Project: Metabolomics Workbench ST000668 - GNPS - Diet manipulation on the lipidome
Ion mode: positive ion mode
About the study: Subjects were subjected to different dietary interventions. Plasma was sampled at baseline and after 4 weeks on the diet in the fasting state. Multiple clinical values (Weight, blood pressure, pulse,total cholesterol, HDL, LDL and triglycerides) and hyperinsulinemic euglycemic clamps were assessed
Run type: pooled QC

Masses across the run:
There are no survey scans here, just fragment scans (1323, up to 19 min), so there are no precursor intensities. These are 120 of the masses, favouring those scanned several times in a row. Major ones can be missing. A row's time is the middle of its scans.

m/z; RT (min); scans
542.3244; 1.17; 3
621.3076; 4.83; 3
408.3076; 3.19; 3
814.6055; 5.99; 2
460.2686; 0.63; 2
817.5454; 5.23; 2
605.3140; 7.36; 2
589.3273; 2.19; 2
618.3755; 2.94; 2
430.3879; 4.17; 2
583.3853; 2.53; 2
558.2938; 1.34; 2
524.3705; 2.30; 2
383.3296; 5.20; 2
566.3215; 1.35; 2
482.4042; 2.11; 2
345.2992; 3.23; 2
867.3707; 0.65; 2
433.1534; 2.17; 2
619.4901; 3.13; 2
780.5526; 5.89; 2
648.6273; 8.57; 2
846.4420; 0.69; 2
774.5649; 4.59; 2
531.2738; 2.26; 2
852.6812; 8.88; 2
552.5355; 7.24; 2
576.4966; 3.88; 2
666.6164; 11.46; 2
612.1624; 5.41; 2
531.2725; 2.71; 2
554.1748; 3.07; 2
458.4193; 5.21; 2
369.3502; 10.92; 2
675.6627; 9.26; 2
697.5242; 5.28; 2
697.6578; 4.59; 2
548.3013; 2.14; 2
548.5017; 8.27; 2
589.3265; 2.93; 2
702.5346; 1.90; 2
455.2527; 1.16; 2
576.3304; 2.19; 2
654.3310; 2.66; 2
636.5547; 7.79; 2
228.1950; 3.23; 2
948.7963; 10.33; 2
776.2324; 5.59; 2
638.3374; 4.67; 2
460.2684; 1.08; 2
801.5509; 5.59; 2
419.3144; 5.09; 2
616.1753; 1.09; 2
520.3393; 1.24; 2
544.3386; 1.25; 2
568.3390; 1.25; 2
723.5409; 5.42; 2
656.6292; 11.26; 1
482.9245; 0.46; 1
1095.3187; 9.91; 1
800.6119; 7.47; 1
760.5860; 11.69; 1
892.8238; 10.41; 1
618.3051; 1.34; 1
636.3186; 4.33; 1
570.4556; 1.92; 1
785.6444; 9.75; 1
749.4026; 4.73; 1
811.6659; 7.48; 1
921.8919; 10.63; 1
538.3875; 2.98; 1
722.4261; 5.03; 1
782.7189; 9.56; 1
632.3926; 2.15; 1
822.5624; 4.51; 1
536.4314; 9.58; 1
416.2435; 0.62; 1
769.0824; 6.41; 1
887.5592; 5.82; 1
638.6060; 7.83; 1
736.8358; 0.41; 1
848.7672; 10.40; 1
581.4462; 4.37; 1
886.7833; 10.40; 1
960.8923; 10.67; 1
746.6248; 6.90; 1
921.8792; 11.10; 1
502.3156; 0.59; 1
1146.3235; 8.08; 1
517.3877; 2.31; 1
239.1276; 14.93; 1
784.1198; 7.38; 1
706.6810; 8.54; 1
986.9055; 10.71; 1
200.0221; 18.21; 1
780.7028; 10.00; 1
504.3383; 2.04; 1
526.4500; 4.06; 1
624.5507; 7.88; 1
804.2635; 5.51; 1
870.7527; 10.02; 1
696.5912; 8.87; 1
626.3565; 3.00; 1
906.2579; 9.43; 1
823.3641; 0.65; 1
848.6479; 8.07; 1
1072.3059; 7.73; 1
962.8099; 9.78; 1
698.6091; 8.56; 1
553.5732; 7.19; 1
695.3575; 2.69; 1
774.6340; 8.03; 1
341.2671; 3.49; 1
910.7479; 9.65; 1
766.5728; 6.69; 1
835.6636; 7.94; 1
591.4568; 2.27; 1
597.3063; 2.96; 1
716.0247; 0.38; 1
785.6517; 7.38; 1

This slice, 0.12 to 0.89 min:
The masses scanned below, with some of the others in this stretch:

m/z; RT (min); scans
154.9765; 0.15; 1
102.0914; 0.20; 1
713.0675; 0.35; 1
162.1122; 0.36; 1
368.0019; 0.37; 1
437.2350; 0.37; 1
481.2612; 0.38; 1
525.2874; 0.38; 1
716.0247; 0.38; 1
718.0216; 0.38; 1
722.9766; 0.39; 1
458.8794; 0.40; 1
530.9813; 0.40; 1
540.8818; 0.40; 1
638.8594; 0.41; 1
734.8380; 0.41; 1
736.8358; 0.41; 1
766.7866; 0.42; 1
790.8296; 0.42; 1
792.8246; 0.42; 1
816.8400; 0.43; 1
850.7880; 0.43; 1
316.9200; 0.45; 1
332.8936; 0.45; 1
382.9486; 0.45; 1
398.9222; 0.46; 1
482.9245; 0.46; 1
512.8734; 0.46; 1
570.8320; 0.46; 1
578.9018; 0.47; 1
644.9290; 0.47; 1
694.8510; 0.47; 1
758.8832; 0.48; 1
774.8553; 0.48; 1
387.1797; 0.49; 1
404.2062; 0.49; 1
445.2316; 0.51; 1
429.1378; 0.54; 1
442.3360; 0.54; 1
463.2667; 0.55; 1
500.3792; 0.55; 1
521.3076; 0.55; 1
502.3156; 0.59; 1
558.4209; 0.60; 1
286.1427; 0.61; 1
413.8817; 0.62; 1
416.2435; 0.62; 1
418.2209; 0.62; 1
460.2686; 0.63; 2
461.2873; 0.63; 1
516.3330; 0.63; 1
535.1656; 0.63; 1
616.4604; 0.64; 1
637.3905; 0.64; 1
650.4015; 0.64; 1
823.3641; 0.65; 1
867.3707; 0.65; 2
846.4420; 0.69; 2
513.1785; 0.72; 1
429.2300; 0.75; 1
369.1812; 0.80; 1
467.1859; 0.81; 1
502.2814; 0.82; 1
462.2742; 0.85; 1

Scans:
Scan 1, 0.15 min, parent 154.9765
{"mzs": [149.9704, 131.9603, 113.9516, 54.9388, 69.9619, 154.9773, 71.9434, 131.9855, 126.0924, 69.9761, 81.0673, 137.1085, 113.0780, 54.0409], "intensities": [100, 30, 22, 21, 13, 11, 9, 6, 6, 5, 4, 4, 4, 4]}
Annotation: Likely inorganic or metal-containing ion.

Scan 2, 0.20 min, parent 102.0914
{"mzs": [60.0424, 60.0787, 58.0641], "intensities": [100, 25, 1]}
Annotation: Tentative composition C5H12NO+. Much of the strong signal is not assigned to this ion.

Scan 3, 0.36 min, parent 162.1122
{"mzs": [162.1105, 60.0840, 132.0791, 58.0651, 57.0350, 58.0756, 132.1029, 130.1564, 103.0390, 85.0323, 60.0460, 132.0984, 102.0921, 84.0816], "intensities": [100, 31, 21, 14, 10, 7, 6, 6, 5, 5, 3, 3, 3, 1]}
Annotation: Mass differences fit CH2O to 132.1029, C3H9N to 103.0390. By mass alone: 103.0390 C4H7O3+, 102.0921 C5H12NO+, 58.0651 C3H8N+.

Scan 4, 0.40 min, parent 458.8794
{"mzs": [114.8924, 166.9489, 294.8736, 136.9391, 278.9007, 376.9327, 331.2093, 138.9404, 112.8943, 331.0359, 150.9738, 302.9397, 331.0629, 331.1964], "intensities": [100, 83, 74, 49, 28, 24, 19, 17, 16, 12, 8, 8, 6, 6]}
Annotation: Likely inorganic or metal-containing ion.

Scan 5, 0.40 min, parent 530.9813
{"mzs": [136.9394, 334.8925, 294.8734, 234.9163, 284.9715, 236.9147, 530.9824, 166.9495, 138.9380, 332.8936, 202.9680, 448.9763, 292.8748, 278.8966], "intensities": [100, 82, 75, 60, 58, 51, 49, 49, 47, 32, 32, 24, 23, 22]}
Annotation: Likely inorganic or metal-containing ion.

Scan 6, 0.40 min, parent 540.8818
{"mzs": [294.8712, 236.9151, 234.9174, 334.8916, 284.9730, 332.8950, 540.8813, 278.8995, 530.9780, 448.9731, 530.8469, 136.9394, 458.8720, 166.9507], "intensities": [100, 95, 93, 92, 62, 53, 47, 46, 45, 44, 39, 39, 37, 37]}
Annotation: Likely inorganic or metal-containing ion.

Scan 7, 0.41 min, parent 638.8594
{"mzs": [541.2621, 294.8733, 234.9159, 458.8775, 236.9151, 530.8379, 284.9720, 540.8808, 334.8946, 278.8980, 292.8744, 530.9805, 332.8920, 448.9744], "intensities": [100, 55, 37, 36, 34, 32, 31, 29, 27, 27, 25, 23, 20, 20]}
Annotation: Likely inorganic or metal-containing ion.

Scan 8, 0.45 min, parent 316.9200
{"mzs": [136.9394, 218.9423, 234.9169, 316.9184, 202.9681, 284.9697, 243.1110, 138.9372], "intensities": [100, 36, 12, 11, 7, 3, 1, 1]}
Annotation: Probably not a sample metabolite as such: salt cluster ion, C4H9O8PNaK2+.

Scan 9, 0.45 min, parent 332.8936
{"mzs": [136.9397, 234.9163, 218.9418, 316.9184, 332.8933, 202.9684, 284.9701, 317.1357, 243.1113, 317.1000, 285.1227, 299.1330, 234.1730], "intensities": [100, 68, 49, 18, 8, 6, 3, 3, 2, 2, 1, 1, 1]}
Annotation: Likely inorganic or metal-containing ion.

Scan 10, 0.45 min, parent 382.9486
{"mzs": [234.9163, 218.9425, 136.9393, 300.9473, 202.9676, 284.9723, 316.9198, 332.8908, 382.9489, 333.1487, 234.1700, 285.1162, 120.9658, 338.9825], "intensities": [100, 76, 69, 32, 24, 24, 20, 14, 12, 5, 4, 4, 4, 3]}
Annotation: Likely inorganic or metal-containing ion.

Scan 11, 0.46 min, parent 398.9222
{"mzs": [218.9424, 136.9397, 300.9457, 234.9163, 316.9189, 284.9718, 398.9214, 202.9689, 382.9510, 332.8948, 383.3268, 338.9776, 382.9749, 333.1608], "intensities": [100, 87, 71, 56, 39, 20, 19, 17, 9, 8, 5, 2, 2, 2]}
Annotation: Likely inorganic or metal-containing ion.

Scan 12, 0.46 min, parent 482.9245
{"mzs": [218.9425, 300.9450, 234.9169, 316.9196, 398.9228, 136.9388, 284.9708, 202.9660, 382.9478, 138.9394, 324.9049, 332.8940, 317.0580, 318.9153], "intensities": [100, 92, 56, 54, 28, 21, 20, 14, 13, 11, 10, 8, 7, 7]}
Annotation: Likely inorganic or metal-containing ion.

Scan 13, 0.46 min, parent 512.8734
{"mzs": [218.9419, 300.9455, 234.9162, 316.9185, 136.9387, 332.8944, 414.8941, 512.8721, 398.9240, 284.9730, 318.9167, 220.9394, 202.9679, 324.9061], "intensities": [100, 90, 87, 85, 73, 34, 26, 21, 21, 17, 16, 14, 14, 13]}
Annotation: Likely inorganic or metal-containing ion.

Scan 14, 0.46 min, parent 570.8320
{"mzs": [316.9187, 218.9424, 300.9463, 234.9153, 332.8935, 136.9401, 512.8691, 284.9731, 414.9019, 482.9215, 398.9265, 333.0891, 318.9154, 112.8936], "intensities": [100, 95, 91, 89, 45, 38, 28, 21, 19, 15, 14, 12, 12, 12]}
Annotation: Likely inorganic or metal-containing ion.

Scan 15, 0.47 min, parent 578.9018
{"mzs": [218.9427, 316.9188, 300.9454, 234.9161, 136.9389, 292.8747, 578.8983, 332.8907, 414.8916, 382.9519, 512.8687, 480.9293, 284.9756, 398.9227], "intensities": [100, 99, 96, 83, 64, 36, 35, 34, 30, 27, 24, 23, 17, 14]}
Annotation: Likely inorganic or metal-containing ion.

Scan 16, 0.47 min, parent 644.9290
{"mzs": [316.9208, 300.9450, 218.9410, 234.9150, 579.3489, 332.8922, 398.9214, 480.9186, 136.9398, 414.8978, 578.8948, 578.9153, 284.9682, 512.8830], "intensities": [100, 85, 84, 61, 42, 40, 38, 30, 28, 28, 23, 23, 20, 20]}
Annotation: Likely inorganic or metal-containing ion.

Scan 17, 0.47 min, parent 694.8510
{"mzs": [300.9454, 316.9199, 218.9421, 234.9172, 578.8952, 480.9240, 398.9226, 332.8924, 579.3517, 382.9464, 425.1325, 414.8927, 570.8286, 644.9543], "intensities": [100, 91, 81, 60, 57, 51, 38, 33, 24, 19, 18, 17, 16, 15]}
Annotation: Likely inorganic or metal-containing ion.

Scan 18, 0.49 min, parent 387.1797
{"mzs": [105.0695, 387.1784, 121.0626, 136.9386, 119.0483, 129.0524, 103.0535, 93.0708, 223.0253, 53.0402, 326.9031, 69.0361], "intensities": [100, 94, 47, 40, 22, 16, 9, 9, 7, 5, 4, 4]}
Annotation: Tentatively Cc1ccc(C2OC3COC(c4ccc(C)cc4)OC3C(C(O)CO)O2)cc1 (C22H26O6, [M+H]+). This scan alone may not settle the call.
Possible structures for C22H26O6 [M+H]+ (probability): Cc1ccc(C2OC3COC(c4ccc(C)cc4)OC3C(C(O)CO)O2)cc1: 0.56; Cc1ccc(COC2OC3COC(c4ccc(C)cc4)OC3C(O)C2O)cc1: 0.04; something else: 0.40
Peaks: 387.1784 C22H27O6+ (precursor); 119.0483 C8H7O+; 105.0695 C8H9+; 103.0535 C8H7+

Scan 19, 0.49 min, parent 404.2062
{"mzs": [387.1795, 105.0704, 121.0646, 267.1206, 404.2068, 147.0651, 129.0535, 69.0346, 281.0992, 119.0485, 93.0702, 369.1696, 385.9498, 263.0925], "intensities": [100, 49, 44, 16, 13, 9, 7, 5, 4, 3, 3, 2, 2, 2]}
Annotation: Appears at about the same time as scan 18, and together they fit one molecule, C22H26O6, as [M+H]+ there and [M+NH4]+ here. So this ion is probably C22H30NO6+.
Possible structures for C22H26O6 [M+NH4]+ (probability): Cc1ccc(C2OC3COC(c4ccc(C)cc4)OC3C(C(O)CO)O2)cc1: 0.47; Cc1cccc(C2OC3COC(c4cccc(C)c4)OC3C(C(O)CO)O2)c1: 0.06; Cc1ccccc1C1OC2COC(c3ccccc3C)OC2C(C(O)CO)O1: 0.05; Cc1ccc(C2OCC(C3OC(c4ccc(C)cc4)OC3C(O)CO)O2)cc1: 0.04; something else: 0.38
Peaks: 404.2068 C22H30NO6+ (precursor); 387.1795 C22H27O6+ (loss of NH3); 267.1206 C14H19O5+; 147.0651 C6H11O4+; 129.0535 C6H9O3+; 121.0646 C8H9O+; 105.0704 C8H9+

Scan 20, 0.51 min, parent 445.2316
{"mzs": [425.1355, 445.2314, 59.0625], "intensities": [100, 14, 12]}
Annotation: Composition C24H33N2O6+; not identified further. This ion alone may not settle the call. Much of the strong signal is not assigned to this ion.

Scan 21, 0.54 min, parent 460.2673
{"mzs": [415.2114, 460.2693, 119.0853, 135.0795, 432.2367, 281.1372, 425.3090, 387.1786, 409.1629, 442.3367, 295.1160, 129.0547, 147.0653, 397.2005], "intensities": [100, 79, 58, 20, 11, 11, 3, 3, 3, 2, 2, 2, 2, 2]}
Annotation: Tentative composition C26H38NO6+.
Peaks: 460.2693 C26H38NO6+ (precursor); 432.2367 C24H34NO6+ (loss of C2H4); 415.2114 C24H31O6+ (loss of C2H7N); 281.1372 C15H21O5+; 135.0795 C9H11O+; 119.0853 C9H11+

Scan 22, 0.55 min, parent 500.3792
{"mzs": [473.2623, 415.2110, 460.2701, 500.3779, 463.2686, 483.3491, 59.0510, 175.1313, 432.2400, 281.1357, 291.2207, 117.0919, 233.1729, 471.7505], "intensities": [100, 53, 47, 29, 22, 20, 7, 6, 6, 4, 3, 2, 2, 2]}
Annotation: Tentative composition C24H54NO9+. Much of the strong signal is not assigned to this ion.

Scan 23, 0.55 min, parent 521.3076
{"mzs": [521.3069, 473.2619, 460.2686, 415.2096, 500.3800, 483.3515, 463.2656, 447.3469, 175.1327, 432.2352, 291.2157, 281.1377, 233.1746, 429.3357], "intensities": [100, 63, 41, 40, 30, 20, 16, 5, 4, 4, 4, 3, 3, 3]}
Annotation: Tentative composition C24H50KO9+. This ion alone may not settle the call. Much of the strong signal is not assigned to this ion.

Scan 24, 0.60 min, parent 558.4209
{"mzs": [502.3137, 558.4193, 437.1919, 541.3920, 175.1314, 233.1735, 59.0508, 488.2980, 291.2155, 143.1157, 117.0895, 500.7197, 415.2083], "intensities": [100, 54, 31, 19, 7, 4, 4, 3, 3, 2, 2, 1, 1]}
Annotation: Tentative composition C27H60NO10+. Much of the strong signal is not assigned to this ion.

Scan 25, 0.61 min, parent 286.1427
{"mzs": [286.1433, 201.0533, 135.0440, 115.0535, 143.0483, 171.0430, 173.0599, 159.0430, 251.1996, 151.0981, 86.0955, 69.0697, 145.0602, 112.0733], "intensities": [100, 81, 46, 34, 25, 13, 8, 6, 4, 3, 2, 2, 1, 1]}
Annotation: Piperine, C17H19NO3, [M+H]+, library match (level 2). SMILES O=C(C=CC=Cc1ccc2c(c1)OCO2)N1CCCCC1. Belongs to Alkaloids and derivatives.
Peaks: 286.1433 C17H20NO3+ (precursor); 201.0533 C12H9O3+ (*C(=O)C=CC=Cc1ccc2c(c1)OCO2); 173.0599 C11H9O2+ (*C=CC=Cc1ccc2c(c1)OCO2); 171.0430 C11H7O2+; 159.0430 C10H7O2+; 143.0483 C10H7O+; 135.0440 C8H7O2+; 115.0535 C9H7+; 86.0955 C5H12N+ (*N1CCCCC1); 69.0697 C5H9+

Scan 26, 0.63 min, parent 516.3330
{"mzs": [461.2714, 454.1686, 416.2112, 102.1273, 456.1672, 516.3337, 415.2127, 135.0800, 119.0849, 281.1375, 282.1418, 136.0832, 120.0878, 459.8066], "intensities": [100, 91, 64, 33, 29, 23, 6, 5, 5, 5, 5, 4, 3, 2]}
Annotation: By mass alone: 119.0849 C9H11+, 102.1273 C6H16N+.

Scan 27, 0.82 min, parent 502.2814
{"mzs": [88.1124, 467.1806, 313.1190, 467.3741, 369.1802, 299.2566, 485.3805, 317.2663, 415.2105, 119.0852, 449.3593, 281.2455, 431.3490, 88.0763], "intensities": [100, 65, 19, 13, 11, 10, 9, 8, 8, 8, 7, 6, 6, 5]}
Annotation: By mass alone: 119.0852 C9H11+, 88.1124 C5H14N+.

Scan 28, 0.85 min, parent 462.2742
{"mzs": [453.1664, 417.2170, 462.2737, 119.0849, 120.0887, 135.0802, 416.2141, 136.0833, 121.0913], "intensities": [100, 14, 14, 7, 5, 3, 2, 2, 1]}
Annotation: Mass differences fit C2H7N to 417.2170. By mass alone: 119.0849 C9H11+.

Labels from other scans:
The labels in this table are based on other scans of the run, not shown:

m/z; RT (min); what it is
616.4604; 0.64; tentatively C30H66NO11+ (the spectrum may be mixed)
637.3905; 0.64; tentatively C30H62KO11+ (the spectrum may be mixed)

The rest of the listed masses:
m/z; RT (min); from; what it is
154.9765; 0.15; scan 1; probably an inorganic or metal-containing ion
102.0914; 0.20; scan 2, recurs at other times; tentatively C5H12NO+ (the spectrum may be mixed) (perhaps background, or a peak's tail)
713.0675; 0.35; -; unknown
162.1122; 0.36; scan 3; unknown
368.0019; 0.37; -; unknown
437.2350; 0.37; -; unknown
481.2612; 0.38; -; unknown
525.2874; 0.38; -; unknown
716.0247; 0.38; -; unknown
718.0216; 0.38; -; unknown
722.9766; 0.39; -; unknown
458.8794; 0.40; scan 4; probably an inorganic or metal-containing ion
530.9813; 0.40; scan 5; probably an inorganic or metal-containing ion
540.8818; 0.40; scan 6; probably an inorganic or metal-containing ion
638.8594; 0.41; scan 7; probably an inorganic or metal-containing ion
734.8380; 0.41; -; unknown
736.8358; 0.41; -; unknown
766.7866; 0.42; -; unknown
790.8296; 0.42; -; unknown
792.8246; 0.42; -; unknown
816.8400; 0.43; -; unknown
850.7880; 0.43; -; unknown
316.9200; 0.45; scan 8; probably a salt cluster ion
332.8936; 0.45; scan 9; probably an inorganic or metal-containing ion
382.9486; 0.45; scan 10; probably an inorganic or metal-containing ion
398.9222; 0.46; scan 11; probably an inorganic or metal-containing ion
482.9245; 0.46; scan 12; probably an inorganic or metal-containing ion
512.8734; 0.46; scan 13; probably an inorganic or metal-containing ion
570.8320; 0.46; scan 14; probably an inorganic or metal-containing ion
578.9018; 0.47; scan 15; probably an inorganic or metal-containing ion
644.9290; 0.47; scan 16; probably an inorganic or metal-containing ion
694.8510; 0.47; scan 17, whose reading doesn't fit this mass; unknown
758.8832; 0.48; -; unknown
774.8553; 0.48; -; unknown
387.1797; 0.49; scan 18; tentatively Cc1ccc(C2OC3COC(c4ccc(C)cc4)OC3C(C(O)CO)O2)cc1, C22H26O6 [M+H]+
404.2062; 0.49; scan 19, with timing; probably [M+NH4]+ of the molecule that gives 387.1797 (C22H26O6)
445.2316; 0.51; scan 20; probably C24H33N2O6+ (the spectrum may be mixed)
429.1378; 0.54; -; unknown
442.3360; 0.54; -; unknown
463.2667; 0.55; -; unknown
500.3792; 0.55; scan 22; tentatively C24H54NO9+ (the spectrum may be mixed)
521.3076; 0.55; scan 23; tentatively C24H50KO9+ (the spectrum may be mixed)
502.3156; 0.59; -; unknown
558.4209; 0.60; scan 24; tentatively C27H60NO10+ (the spectrum may be mixed)
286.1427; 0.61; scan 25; putatively Piperine, C17H19NO3 [M+H]+
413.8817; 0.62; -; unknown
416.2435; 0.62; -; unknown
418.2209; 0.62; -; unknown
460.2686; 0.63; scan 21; tentatively C26H38NO6+
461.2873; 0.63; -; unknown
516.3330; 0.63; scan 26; unknown
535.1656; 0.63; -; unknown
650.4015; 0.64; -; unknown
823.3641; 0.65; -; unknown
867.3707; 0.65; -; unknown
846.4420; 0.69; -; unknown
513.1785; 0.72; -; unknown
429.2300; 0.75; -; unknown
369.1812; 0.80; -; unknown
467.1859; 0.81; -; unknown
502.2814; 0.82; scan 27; unknown
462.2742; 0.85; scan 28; unknown

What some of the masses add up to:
- At 0.49 min, 2 masses probably come from one molecule, tentatively Cc1ccc(C2OC3COC(c4ccc(C)cc4)OC3C(C(O)CO)O2)cc1 (C22H26O6): 387.1797 [M+H]+ and 404.2062 [M+NH4]+.